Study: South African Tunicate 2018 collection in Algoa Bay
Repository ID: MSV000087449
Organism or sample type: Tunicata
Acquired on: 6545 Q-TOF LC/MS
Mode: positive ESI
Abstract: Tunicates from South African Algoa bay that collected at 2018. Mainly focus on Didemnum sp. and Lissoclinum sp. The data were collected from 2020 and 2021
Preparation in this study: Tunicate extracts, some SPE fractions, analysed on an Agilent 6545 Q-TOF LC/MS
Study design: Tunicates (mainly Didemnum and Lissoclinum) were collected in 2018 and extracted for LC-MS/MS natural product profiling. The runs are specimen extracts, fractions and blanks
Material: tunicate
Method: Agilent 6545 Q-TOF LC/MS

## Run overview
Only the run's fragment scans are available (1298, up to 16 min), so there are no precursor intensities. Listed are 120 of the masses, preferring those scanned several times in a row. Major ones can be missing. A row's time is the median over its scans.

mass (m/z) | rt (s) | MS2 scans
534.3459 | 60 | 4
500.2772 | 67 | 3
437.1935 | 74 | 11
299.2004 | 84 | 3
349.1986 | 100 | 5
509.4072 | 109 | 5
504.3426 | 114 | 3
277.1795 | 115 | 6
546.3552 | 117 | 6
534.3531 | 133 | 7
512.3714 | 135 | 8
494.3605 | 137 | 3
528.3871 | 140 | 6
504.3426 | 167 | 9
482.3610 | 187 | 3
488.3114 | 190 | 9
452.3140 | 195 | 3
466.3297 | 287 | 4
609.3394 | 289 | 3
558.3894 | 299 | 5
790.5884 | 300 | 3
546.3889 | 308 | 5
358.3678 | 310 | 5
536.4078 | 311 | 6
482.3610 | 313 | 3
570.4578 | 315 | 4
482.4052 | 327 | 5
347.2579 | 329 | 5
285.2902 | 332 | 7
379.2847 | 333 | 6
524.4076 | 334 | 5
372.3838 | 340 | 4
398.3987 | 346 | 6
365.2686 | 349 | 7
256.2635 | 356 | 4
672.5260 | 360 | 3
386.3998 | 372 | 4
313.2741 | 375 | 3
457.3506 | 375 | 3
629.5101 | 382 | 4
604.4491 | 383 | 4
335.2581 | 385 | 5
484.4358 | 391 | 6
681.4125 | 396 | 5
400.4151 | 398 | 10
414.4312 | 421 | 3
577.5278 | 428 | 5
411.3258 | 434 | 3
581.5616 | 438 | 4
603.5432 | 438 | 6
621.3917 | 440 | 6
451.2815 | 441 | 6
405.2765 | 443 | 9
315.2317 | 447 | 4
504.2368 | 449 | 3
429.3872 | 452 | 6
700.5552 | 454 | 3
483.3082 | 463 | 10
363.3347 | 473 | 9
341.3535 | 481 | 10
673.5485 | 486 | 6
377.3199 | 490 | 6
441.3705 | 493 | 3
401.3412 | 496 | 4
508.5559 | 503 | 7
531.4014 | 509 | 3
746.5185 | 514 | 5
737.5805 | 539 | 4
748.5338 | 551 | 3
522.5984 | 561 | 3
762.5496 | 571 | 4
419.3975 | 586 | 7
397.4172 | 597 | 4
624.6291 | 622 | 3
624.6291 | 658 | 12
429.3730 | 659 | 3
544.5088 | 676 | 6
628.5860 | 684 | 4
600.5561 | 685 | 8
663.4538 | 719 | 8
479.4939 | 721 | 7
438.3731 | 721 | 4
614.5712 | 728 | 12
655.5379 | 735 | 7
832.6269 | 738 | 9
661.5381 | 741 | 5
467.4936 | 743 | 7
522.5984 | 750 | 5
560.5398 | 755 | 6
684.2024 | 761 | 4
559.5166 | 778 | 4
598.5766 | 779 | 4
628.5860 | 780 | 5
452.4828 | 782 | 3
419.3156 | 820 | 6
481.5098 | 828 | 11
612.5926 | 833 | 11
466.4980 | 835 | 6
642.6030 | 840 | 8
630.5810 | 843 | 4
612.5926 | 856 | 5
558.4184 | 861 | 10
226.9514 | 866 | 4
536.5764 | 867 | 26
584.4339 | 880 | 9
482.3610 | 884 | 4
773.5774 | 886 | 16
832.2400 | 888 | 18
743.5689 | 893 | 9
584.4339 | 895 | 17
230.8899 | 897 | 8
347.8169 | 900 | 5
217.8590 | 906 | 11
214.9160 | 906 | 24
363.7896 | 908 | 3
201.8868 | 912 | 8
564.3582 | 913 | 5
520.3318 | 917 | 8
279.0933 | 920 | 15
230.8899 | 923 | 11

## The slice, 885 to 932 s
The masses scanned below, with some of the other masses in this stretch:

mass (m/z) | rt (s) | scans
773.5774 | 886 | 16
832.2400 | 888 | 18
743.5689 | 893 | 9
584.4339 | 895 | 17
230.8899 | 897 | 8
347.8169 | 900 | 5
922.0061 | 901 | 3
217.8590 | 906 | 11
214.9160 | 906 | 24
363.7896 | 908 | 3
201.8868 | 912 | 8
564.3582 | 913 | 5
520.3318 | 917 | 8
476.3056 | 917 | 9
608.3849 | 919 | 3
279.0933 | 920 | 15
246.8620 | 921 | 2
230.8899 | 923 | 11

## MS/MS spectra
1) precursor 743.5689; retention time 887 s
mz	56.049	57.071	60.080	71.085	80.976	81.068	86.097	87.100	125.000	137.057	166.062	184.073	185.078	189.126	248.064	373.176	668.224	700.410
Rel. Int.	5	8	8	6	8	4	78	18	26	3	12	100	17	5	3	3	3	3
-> Best ion formula, uncertain: C41H80N2O7P+. This scan alone may not settle the call. (p = 0.73).
Annotated peaks: 189.126: C13H17O+; 184.073: C5H15NO4P+; 166.062: C9H10O3+•; 125.000: C2H6O4P+; 86.097: C5H12N+; 71.085: C5H11+; 60.080: C3H10N+; 57.071: C4H9+; 56.049: C3H6N+

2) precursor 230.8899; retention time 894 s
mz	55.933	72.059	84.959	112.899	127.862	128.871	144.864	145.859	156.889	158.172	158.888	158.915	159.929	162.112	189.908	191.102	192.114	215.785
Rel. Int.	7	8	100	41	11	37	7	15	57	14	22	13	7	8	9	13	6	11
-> Likely inorganic or metal-containing ion. This scan alone may not settle the call. (p = 0.78)

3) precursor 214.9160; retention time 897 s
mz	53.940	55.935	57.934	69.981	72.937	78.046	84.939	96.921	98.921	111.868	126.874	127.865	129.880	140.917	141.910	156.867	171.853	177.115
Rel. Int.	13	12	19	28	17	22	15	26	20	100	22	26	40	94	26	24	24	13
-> Likely inorganic or metal-containing ion. (p = 0.65)

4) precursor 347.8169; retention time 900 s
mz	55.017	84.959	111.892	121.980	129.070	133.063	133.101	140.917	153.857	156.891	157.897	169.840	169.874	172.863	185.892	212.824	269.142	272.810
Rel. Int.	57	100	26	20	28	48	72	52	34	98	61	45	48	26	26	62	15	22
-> Likely inorganic or metal-containing ion. (p = 0.65)

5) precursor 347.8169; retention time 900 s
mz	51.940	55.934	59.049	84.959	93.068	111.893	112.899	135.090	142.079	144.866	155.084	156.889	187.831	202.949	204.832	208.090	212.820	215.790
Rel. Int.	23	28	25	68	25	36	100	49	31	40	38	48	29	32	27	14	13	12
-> Likely inorganic or metal-containing ion. (p = 0.65)

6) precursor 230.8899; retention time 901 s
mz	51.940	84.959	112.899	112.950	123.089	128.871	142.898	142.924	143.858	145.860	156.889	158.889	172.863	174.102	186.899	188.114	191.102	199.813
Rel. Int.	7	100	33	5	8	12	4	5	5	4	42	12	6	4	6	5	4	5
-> Likely inorganic or metal-containing ion. (p = 0.80)

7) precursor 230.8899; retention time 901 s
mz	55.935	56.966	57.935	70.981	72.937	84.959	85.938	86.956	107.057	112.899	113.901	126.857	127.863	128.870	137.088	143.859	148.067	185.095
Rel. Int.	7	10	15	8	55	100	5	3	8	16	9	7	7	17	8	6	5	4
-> Likely inorganic or metal-containing ion. (p = 0.80)

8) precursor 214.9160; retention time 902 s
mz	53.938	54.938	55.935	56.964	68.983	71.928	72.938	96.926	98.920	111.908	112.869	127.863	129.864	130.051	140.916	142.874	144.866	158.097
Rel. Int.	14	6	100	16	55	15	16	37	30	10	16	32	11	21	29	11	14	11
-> Likely inorganic or metal-containing ion. (p = 0.80)

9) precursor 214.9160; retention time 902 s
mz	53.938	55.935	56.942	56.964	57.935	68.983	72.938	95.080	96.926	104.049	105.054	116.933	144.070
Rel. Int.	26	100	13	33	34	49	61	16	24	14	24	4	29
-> Likely inorganic or metal-containing ion. (p = 0.65)

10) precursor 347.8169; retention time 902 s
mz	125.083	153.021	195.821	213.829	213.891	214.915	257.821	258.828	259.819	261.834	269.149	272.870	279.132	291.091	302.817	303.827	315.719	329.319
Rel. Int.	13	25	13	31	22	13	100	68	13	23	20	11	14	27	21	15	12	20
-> Likely inorganic or metal-containing ion. (p = 0.65)

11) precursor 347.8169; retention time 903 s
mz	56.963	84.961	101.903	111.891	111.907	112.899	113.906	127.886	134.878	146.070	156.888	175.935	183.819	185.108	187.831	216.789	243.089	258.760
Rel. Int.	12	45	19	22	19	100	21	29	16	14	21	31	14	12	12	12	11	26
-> Likely inorganic or metal-containing ion. (p = 0.65)

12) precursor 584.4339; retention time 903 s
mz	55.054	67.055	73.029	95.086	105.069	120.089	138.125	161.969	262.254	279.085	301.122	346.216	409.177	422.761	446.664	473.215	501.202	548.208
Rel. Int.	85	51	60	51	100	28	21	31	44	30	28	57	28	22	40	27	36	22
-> By mass alone: 73.029 C3H5O2+, 67.055 C5H7+, 55.054 C4H7+.

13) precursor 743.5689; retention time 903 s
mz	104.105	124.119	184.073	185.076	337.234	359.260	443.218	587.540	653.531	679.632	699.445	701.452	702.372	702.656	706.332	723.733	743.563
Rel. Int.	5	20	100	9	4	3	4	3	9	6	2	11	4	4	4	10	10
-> C41H80N2O7P+; most likely C41H79N2O7P as [M+H]+. No structure assigned. (p = 0.79).
Annotated peaks: 743.563: C41H80N2O7P+ (precursor); 184.073: C5H15NO4P+

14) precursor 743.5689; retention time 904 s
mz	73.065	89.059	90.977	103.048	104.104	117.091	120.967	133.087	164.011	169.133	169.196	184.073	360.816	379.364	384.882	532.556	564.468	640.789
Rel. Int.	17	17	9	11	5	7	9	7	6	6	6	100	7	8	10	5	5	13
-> C41H80N2O7P+; most likely C41H79N2O7P as [M+H]+. No structure assigned. (p = 0.75).
Annotated peaks: 184.073: C5H15NO4P+; 169.133: C9H17N2O+; 164.011: C4H7NO4P+; 117.091: C6H13O2+; 73.065: C4H9O+

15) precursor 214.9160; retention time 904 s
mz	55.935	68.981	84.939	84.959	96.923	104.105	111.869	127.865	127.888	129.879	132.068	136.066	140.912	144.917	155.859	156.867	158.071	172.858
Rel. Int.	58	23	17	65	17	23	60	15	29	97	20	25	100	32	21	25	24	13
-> Likely inorganic or metal-containing ion. (p = 0.65)

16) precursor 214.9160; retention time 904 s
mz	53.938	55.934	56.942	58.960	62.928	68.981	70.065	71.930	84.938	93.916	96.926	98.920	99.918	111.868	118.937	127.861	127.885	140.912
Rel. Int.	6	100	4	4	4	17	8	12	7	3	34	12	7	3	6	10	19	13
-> Likely inorganic or metal-containing ion. (p = 0.80)

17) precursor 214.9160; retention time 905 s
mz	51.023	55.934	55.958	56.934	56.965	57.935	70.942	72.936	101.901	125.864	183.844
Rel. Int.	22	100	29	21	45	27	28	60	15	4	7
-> Likely inorganic or metal-containing ion. (p = 0.65)

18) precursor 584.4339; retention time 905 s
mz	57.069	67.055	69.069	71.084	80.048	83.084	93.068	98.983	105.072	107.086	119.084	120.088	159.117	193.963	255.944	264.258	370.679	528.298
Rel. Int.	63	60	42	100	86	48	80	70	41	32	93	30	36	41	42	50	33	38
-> By mass alone: 159.117 C12H15+, 107.086 C8H11+, 69.069 C5H9+, 67.055 C5H7+, 57.069 C4H9+.

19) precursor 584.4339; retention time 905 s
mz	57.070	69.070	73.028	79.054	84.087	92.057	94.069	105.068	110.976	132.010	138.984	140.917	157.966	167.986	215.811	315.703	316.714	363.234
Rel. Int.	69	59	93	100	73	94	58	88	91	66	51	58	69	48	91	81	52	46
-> By mass alone: 79.054 C6H7+, 73.028 C3H5O2+, 69.070 C5H9+, 57.070 C4H9+.

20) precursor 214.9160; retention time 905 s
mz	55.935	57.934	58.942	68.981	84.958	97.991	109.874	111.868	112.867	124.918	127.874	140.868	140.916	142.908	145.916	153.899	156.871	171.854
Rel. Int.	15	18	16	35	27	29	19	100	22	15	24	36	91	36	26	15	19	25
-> Likely inorganic or metal-containing ion. (p = 0.65)

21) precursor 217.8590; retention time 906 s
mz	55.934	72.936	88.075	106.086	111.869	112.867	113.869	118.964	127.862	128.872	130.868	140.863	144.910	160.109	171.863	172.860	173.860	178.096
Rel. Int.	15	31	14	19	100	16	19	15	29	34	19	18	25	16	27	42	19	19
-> Likely inorganic or metal-containing ion. (p = 0.65)

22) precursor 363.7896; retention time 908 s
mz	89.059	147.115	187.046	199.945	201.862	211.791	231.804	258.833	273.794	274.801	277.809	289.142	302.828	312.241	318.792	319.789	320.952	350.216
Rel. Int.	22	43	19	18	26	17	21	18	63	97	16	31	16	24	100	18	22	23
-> Likely inorganic or metal-containing ion. (p = 0.65)

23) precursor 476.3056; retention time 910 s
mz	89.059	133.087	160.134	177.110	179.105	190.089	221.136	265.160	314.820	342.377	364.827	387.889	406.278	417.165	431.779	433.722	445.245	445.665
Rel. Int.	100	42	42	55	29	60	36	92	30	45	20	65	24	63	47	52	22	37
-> Best ion formula, uncertain: C20H46NO11+. This scan alone may not settle the call. Much of the strong signal is not assigned to this ion.

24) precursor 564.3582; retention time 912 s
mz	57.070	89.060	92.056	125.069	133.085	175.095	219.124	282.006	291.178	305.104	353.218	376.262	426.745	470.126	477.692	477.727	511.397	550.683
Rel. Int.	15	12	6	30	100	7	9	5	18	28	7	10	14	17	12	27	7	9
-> Best ion formula, uncertain: C24H54NO13+. This scan alone may not settle the call.

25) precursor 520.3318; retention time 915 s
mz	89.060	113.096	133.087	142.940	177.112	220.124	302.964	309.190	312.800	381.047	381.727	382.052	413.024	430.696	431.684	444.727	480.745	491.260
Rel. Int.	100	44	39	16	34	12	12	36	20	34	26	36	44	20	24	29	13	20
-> [M+NH4]+ of C22H46O12, probably undecaethylene glycol, OCCOCCOCCOCCOCCOCCOCCOCCOCCOCCOCCO. Much of the strong signal is not assigned to this ion.

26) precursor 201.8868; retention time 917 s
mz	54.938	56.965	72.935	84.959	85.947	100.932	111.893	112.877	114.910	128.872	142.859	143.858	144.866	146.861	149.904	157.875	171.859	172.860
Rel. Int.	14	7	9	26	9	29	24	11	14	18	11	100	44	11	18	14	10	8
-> Likely inorganic or metal-containing ion. (p = 0.65)

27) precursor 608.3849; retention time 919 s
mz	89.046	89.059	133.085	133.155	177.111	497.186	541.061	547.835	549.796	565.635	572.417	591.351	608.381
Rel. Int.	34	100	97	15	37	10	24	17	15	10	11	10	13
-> Best ion formula, uncertain: C26H58NO14+. This scan alone may not settle the call. (p = 0.81).
Annotated peaks: 608.381: C26H58NO14+ (precursor); 133.085: C6H13O3+; 89.059: C4H9O2+

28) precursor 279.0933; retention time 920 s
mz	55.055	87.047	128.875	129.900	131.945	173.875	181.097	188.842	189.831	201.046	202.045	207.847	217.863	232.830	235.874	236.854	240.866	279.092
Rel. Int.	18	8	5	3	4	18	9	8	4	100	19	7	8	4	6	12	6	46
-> [M+H]+ of C18H15OP, probably Triphenylphosphine oxide, O=P(c1ccccc1)(c1ccccc1)c1ccccc1. (p = 0.84).
Structure candidates for C18H15OP [M+H]+, most likely first: 84% Triphenylphosphine oxide, O=P(c1ccccc1)(c1ccccc1)c1ccccc1; 16% other
Annotated peaks: 279.092: C18H16OP+ (precursor); 201.046: C12H10OP+ (*P(=O)(c1ccccc1)c1ccccc1)

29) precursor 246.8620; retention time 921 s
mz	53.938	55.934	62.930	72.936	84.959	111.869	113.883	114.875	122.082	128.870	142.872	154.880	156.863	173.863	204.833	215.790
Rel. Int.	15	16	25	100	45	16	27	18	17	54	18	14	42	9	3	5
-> Likely inorganic or metal-containing ion. (p = 0.65)

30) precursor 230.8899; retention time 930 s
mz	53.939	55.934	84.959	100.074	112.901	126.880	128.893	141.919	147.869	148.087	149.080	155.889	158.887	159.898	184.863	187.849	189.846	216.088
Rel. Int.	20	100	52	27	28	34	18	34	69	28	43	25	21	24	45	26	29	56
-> Best ion formula, uncertain: C4HBrNaO5+. This scan alone may not settle the call. Much of the strong signal is not assigned to this ion.

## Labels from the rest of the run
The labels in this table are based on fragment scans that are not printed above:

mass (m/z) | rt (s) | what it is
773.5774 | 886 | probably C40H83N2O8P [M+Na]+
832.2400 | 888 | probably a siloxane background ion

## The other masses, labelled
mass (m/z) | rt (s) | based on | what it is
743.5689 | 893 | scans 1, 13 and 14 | probably C41H79N2O7P [M+H]+
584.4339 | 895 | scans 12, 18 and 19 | unassigned
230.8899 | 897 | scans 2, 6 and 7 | probably an inorganic or metal-containing ion
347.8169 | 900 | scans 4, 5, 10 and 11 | probably an inorganic or metal-containing ion
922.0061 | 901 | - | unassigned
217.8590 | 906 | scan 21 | probably an inorganic or metal-containing ion
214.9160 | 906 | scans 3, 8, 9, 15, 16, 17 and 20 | probably an inorganic or metal-containing ion
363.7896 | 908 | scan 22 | probably an inorganic or metal-containing ion
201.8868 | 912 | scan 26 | probably an inorganic or metal-containing ion
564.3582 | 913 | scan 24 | tentatively C24H54NO13+
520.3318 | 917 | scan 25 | likely undecaethylene glycol, C22H46O12 [M+NH4]+ (the spectrum may be mixed), usually a lab contaminant
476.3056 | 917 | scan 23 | tentatively C20H46NO11+ (the spectrum may be mixed)
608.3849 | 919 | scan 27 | tentatively C26H58NO14+
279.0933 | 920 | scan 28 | likely Triphenylphosphine oxide, C18H15OP [M+H]+, usually a lab contaminant
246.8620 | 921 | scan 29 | probably an inorganic or metal-containing ion
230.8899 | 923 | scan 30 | tentatively C4HBrNaO5+ (the spectrum may be mixed)